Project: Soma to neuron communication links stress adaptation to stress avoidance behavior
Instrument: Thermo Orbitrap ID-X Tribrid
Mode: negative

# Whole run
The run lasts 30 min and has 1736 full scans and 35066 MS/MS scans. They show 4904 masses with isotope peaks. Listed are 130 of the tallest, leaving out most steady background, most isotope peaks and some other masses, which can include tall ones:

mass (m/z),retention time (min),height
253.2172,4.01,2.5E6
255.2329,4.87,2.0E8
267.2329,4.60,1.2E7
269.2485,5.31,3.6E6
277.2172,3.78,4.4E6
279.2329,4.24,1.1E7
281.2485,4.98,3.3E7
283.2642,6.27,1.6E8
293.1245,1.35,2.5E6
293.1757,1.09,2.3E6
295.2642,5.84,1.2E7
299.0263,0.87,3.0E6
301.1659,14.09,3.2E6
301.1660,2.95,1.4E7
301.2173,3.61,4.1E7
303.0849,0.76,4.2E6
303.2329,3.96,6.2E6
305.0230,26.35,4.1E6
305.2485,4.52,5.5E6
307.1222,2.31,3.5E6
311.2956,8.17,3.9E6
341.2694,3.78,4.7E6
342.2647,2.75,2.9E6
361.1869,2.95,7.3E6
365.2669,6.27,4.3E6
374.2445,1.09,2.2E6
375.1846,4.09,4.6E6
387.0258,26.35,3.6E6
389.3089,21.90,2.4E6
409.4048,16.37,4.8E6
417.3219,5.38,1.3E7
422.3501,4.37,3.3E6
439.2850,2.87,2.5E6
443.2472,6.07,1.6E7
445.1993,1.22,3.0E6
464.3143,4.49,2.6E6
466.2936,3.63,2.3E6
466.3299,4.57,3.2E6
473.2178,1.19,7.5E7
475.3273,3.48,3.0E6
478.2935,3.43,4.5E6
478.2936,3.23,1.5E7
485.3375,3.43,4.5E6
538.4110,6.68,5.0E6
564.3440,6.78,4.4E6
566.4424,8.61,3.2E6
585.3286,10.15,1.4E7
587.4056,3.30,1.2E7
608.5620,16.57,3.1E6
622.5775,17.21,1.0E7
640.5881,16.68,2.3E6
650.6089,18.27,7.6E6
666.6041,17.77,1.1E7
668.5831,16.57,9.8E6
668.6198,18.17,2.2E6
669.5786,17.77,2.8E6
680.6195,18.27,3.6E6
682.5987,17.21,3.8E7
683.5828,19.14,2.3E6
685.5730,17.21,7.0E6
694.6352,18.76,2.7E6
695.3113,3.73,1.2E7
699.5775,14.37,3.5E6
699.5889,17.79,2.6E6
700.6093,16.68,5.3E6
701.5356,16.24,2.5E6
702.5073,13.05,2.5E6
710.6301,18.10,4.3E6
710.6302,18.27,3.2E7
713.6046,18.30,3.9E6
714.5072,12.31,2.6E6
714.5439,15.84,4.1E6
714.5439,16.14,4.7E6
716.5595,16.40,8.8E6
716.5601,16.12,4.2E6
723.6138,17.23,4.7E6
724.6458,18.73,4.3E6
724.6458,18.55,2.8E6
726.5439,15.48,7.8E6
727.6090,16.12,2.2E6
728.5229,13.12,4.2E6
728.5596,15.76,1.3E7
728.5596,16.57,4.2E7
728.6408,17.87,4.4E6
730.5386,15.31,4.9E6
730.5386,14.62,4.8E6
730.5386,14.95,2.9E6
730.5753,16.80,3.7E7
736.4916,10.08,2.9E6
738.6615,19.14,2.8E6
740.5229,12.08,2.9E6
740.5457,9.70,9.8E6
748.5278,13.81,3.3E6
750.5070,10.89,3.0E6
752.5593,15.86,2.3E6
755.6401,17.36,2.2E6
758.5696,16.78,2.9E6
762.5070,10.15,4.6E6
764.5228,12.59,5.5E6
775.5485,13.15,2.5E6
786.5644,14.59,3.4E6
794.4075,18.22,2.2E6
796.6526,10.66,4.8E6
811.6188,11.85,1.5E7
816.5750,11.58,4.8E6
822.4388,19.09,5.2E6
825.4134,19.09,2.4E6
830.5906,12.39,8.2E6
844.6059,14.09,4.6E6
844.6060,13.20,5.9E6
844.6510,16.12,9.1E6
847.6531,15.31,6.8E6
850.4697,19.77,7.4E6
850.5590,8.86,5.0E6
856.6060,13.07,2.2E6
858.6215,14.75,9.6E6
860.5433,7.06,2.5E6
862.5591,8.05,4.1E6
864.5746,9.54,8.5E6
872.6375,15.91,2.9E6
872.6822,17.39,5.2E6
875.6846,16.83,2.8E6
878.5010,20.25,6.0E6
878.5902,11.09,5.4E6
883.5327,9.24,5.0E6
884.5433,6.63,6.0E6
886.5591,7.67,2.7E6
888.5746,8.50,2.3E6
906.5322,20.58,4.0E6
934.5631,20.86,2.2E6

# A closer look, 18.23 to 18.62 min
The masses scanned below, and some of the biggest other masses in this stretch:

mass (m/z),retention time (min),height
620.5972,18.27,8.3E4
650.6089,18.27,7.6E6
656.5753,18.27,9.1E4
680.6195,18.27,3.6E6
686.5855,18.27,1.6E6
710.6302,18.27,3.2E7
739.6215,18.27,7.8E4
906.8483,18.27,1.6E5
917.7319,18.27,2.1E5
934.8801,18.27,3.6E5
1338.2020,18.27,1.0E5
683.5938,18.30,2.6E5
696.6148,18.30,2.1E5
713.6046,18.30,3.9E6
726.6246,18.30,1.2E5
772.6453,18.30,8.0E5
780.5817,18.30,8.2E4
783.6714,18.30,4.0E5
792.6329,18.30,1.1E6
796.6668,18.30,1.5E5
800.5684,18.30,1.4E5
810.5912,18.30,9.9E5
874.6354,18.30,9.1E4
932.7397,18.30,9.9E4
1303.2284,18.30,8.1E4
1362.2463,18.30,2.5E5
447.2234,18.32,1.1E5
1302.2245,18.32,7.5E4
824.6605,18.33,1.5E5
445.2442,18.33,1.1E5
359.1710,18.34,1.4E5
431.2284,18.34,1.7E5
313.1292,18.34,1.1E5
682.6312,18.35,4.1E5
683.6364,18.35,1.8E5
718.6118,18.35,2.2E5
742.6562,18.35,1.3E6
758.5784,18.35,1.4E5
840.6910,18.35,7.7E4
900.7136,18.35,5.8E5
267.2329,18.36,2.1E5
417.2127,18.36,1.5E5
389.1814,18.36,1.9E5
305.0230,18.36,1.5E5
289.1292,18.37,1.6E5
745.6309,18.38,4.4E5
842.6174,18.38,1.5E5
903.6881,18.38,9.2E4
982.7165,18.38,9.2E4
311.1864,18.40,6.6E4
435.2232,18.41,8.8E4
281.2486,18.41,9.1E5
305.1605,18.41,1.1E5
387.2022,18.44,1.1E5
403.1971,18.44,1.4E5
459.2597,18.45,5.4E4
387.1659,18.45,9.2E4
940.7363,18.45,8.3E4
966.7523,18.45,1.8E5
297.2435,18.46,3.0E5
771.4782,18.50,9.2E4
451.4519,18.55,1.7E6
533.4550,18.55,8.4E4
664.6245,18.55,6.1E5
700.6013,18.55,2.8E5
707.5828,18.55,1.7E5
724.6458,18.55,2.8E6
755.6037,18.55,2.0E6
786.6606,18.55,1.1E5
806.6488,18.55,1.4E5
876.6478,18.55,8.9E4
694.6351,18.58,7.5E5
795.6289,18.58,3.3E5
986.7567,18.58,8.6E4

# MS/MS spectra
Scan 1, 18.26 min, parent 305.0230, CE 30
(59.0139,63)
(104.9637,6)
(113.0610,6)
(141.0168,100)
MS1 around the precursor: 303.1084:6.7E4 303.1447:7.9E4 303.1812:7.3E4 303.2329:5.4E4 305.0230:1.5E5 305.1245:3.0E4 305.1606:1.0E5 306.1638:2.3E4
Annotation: Likely salt cluster ion: C8H12O8Na3-.

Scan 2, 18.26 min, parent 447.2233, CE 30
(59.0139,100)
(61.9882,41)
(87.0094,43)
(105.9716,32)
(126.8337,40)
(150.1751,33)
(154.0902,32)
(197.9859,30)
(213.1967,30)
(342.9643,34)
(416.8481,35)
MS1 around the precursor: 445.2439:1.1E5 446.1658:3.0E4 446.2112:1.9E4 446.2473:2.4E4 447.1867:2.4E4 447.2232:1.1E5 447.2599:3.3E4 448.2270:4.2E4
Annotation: Tentative composition C21H35O10-. Much of the strong signal is not assigned to this ion.

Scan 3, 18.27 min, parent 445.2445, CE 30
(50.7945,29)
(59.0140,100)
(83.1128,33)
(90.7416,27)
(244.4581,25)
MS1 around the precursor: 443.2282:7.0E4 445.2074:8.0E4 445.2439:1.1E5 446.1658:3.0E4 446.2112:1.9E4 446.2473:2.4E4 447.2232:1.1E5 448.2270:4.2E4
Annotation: Tentative composition C22H37O9-. This scan alone may not settle the call. Much of the strong signal is not assigned to this ion.

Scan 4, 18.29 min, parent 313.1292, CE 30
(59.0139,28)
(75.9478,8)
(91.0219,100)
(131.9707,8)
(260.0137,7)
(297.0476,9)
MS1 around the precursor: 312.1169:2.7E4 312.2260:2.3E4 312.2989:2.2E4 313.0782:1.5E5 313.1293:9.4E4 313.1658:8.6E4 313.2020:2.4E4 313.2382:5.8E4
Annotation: Tentative composition C15H21O7-. This ion alone may not settle the call. Much of the strong signal is not assigned to this ion. The spectrum may be mixed.

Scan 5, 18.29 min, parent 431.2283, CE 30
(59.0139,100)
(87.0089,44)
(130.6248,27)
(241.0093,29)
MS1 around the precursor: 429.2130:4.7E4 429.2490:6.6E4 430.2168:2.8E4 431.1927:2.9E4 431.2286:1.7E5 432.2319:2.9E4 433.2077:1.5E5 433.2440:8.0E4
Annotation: Ion formula C21H35O9-; adduct and structure open. This scan alone may not settle the call.

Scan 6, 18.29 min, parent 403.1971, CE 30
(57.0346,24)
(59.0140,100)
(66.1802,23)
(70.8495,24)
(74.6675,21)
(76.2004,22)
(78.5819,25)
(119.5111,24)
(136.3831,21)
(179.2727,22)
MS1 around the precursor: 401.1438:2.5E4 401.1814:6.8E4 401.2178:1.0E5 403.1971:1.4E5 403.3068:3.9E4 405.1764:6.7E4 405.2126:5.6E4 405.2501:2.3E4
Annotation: Ion formula C19H31O9-; adduct and structure open. Much of the strong signal is not assigned to this ion.

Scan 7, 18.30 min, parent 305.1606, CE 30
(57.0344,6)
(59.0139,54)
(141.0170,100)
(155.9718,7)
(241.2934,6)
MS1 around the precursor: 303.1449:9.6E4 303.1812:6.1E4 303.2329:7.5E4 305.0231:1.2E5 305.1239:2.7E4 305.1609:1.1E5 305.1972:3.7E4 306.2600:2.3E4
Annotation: Tentative composition C14H25O7-. This scan alone may not settle the call. Much of the strong signal is not assigned to this ion. The spectrum may be mixed.

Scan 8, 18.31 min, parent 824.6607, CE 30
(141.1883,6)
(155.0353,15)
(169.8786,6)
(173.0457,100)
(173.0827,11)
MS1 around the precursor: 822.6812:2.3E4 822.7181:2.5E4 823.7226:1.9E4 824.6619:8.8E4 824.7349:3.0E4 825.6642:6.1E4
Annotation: Unassigned.

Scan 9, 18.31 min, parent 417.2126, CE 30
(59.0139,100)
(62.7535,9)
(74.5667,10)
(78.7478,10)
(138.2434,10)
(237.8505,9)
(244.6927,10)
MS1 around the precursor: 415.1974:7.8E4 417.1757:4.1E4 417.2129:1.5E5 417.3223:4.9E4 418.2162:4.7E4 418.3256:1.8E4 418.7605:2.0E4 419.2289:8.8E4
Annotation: Ion formula C20H33O9-; adduct and structure open. This scan alone may not settle the call.

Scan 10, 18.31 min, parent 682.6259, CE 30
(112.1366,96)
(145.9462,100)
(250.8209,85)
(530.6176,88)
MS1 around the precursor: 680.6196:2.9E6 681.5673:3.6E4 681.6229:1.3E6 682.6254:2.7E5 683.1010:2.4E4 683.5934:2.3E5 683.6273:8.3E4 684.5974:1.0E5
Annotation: Tentative composition C42H82NO5-. What was isolated is the M+2 isotope of that ion.

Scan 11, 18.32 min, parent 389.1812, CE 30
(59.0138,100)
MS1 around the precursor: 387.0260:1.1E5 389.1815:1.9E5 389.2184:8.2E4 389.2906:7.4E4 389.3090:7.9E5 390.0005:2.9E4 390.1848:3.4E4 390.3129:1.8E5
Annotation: Ion formula C18H29O9-; adduct and structure open. The spectrum may be mixed.

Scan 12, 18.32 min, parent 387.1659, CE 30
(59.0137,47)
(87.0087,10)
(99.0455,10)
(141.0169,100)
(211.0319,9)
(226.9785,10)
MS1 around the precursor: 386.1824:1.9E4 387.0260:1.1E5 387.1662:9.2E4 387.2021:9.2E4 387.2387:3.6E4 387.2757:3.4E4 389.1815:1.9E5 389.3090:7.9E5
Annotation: Ion formula C18H27O9-; adduct and structure open. This scan alone may not settle the call. Much of the strong signal is not assigned to this ion. The spectrum may be mixed.

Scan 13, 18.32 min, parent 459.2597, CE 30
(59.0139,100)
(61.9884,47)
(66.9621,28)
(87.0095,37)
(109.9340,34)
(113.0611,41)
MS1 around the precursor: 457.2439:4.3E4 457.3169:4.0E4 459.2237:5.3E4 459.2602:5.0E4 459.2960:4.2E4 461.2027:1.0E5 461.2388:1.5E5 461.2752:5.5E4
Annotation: Tentative composition C23H39O9-. The spectrum may be mixed.

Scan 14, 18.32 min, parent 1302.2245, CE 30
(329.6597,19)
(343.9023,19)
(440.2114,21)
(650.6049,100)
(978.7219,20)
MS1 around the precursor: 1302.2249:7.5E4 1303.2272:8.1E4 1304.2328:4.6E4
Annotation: Tentative composition C82H161N2O8-. This ion alone may not settle the call. Much of the strong signal is not assigned to this ion.

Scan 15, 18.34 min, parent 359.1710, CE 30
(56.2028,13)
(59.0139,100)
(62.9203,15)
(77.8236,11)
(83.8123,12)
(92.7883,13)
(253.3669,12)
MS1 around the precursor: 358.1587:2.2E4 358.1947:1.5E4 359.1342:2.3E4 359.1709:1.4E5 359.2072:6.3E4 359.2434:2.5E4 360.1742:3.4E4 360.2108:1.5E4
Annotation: Ion formula C17H27O8-; adduct and structure open. This scan alone may not settle the call.

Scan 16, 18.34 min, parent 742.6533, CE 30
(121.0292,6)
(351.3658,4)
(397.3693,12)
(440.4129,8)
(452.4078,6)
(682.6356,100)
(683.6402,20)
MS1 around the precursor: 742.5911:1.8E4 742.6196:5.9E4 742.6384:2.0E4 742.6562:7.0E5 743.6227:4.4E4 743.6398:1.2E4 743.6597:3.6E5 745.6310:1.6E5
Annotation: [M+CH3COO]- of Cer 42:0;O4, C42H85NO5.

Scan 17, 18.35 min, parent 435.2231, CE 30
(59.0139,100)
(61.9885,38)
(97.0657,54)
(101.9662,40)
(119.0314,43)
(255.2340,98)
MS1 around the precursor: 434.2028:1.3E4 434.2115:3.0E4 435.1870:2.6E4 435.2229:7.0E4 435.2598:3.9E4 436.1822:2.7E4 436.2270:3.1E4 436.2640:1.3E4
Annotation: Ion formula C20H35O10-; adduct and structure open. This ion alone may not settle the call. The spectrum may be mixed.

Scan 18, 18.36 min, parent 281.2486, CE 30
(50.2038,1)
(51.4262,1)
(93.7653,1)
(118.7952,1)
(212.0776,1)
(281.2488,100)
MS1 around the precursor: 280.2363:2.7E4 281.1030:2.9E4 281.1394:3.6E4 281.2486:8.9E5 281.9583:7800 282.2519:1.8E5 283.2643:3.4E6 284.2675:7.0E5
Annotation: Tentative composition C18H33O2-. This scan alone may not settle the call.

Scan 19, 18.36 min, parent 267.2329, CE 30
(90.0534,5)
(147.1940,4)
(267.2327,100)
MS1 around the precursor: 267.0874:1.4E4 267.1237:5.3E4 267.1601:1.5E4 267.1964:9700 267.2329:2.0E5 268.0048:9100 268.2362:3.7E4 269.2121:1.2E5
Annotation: Ion formula C17H31O2-; adduct and structure open. May be an in-source fragment.

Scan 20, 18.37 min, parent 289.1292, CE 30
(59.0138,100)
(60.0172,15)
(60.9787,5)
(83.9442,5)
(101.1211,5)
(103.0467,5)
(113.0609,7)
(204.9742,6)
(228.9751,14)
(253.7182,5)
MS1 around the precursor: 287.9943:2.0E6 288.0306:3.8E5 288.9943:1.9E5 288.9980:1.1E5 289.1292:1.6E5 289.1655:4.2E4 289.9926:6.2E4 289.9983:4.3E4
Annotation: Tentative composition C13H21O7-. This scan alone may not settle the call. The spectrum may be mixed.

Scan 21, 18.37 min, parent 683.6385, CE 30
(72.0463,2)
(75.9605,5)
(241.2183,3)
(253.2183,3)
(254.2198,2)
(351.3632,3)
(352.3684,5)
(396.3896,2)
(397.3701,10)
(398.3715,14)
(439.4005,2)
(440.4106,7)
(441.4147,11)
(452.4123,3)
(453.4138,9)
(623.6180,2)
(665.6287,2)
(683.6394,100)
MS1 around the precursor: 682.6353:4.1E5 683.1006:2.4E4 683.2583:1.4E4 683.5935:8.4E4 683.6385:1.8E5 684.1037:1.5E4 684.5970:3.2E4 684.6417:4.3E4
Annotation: Precursor loses H2O to 665.6287, C2H4O2 to 623.6180. Ion formula C42H84NO5-; adduct and structure open. What was isolated is the M+1 isotope of that ion.

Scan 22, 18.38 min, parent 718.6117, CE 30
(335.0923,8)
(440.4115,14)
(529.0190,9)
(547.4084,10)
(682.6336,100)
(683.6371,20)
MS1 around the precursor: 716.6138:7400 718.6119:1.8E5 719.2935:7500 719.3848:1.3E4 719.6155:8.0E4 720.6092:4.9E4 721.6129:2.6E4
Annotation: Appears at about the same time as scan 16, and the two masses fit one molecule, C42H85NO5, as [M+CH3COO]- there and [M+Cl]- here. [M+Cl]- of Cer 42:0;O4, C42H85NO5.

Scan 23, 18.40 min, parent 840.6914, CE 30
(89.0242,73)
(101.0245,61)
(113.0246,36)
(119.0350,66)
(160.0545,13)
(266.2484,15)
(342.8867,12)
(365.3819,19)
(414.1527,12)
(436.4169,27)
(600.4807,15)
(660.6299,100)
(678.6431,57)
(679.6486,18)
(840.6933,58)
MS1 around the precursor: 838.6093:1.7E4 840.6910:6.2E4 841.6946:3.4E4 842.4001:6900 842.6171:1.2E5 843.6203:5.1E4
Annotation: Ion C49H94NO9-, likely [M-H]- of C49H95NO9; structure open.

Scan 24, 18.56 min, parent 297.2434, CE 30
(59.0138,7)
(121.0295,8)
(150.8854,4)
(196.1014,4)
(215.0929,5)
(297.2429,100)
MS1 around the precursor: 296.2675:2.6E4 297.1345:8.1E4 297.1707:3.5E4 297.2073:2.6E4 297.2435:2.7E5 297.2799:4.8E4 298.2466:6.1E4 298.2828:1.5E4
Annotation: Tentative composition C18H33O3-.

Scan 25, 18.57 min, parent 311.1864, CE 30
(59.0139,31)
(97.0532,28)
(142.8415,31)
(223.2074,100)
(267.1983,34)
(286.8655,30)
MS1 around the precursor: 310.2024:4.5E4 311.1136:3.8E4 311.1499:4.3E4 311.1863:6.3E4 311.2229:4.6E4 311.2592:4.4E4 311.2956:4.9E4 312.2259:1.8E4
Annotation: Ion formula C17H27O5-; adduct and structure open. This scan alone may not settle the call. The spectrum may be mixed.

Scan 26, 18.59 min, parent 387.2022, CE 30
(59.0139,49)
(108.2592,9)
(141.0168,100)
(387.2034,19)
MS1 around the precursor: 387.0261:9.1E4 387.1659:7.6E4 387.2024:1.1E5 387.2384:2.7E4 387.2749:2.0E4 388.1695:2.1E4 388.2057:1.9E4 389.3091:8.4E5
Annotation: Tentative composition C19H31O8-. This scan alone may not settle the call. Much of the strong signal is not assigned to this ion. The spectrum may be mixed.

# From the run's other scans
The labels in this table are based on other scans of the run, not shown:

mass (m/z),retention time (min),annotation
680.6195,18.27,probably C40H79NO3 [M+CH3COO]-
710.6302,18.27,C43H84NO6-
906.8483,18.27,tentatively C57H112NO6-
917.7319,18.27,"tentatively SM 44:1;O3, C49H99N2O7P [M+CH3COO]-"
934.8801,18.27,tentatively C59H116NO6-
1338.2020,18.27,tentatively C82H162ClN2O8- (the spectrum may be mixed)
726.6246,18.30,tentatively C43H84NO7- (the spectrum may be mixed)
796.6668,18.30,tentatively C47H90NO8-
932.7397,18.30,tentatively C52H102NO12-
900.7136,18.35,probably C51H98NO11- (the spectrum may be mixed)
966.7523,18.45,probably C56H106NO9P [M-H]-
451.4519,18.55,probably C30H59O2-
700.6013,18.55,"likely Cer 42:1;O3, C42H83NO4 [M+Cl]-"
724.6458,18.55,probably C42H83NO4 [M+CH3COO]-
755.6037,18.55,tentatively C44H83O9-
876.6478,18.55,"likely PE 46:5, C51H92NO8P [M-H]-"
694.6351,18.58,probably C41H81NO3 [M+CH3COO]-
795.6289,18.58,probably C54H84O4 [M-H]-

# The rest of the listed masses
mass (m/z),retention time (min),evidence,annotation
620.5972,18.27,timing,probably [M-H]- of the molecule that gives 680.6195 (C40H79NO3)
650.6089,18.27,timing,probably [M-H]- of the molecule that gives 710.6302 (C41H81NO4)
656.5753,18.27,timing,probably [M+Cl]- of the molecule that gives 680.6195 (C40H79NO3)
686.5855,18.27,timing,probably [M+Cl]- of the molecule that gives 710.6302 (C41H81NO4)
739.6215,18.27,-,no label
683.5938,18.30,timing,probably [M+NO3]- of the molecule that gives 680.6195 (C40H79NO3)
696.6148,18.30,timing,probably [M+HCOO]- of the molecule that gives 710.6302 (C41H81NO4)
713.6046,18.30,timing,probably [M+NO3]- of the molecule that gives 710.6302 (C41H81NO4)
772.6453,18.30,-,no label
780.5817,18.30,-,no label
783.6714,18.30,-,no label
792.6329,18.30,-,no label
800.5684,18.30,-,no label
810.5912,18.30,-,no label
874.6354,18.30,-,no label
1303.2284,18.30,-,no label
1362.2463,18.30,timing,probably [2M-H]- of the molecule that gives 726.6246 (tentatively C42H83NO5)
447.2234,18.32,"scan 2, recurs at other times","tentatively C21H35O10- (the spectrum may be mixed) (perhaps background, or a peak's tail)"
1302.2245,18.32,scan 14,tentatively C82H161N2O8- (the spectrum may be mixed)
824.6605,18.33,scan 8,no label
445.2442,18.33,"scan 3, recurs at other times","tentatively C22H37O9- (the spectrum may be mixed) (perhaps background, or a peak's tail)"
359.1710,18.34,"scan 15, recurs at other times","probably C17H27O8- (perhaps background, or a peak's tail)"
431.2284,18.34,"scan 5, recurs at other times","probably C21H35O9- (perhaps background, or a peak's tail)"
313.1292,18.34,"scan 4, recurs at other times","tentatively C15H21O7- (the spectrum may be mixed) (perhaps background, or a peak's tail)"
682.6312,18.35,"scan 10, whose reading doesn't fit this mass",no label
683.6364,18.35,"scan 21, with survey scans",probably an isotope peak of 682.6312
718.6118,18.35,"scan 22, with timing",probably [M+Cl]- of the molecule that gives 742.6562 (Cer 42:0;O4)
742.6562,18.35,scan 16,"Cer 42:0;O4, C42H85NO5 [M+CH3COO]-"
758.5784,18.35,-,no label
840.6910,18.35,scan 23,probably C49H95NO9 [M-H]-
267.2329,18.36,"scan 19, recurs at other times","probably C17H31O2- (perhaps background, or a peak's tail)"
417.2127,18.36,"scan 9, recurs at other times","probably C20H33O9- (perhaps background, or a peak's tail)"
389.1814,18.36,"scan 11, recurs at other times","C18H29O9- (the spectrum may be mixed) (perhaps background, or a peak's tail)"
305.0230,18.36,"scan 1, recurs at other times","probably a salt cluster ion (perhaps background, or a peak's tail)"
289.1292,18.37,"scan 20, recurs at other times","tentatively C13H21O7- (the spectrum may be mixed) (perhaps background, or a peak's tail)"
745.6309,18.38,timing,probably [M+NO3]- of the molecule that gives 742.6562 (Cer 42:0;O4)
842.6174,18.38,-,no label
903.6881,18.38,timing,probably [M+NO3]- of the molecule that gives 840.6910 (C49H95NO9)
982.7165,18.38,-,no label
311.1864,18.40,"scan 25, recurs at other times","probably C17H27O5- (the spectrum may be mixed) (perhaps background, or a peak's tail)"
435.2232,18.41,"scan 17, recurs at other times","probably C20H35O10- (the spectrum may be mixed) (perhaps background, or a peak's tail)"
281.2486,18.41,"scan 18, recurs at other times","tentatively C18H33O2- (perhaps background, or a peak's tail)"
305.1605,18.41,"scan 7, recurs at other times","tentatively C14H25O7- (the spectrum may be mixed) (perhaps background, or a peak's tail)"
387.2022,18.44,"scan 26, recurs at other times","tentatively C19H31O8- (the spectrum may be mixed) (perhaps background, or a peak's tail)"
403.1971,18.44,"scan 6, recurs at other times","probably C19H31O9- (the spectrum may be mixed) (perhaps background, or a peak's tail)"
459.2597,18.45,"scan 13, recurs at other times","tentatively C23H39O9- (the spectrum may be mixed) (perhaps background, or a peak's tail)"
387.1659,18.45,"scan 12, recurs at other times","probably C18H27O9- (the spectrum may be mixed) (perhaps background, or a peak's tail)"
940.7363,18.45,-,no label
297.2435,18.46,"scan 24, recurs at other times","tentatively C18H33O3- (perhaps background, or a peak's tail)"
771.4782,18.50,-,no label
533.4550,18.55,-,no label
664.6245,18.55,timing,probably [M-H]- of the molecule that gives 700.6013 (likely Cer 42:1;O3)
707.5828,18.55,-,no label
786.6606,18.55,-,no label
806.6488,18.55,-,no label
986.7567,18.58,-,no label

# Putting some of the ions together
- At 18.27 min, 4 masses probably come from one molecule, C40H79NO3: 680.6195 [M+CH3COO]-, 620.5972 [M-H]-, 656.5753 [M+Cl]- and 683.5938 [M+NO3]-.
- At 18.27 min, 5 masses probably come from one molecule, C41H81NO4: 710.6302 [M+CH3COO]-, 650.6089 [M-H]-, 696.6148 [M+HCOO]-, 686.5855 [M+Cl]- and 713.6046 [M+NO3]-.
- At 18.30 min, 2 masses probably come from one molecule, C42H83NO5: 726.6246 [M+HCOO]- and 1362.2463 [2M-H]-.
- At 18.35 min, 3 masses probably come from one molecule, Cer 42:0;O4 (C42H85NO5): 742.6562 [M+CH3COO]-, 718.6118 [M+Cl]- and 745.6309 [M+NO3]-.
- At 18.35 min, 2 masses probably come from one molecule, C49H95NO9: 840.6910 [M-H]- and 903.6881 [M+NO3]-.
- At 18.55 min, 2 masses probably come from one molecule, likely Cer 42:1;O3 (C42H83NO4): 700.6013 [M+Cl]- and 664.6245 [M-H]-.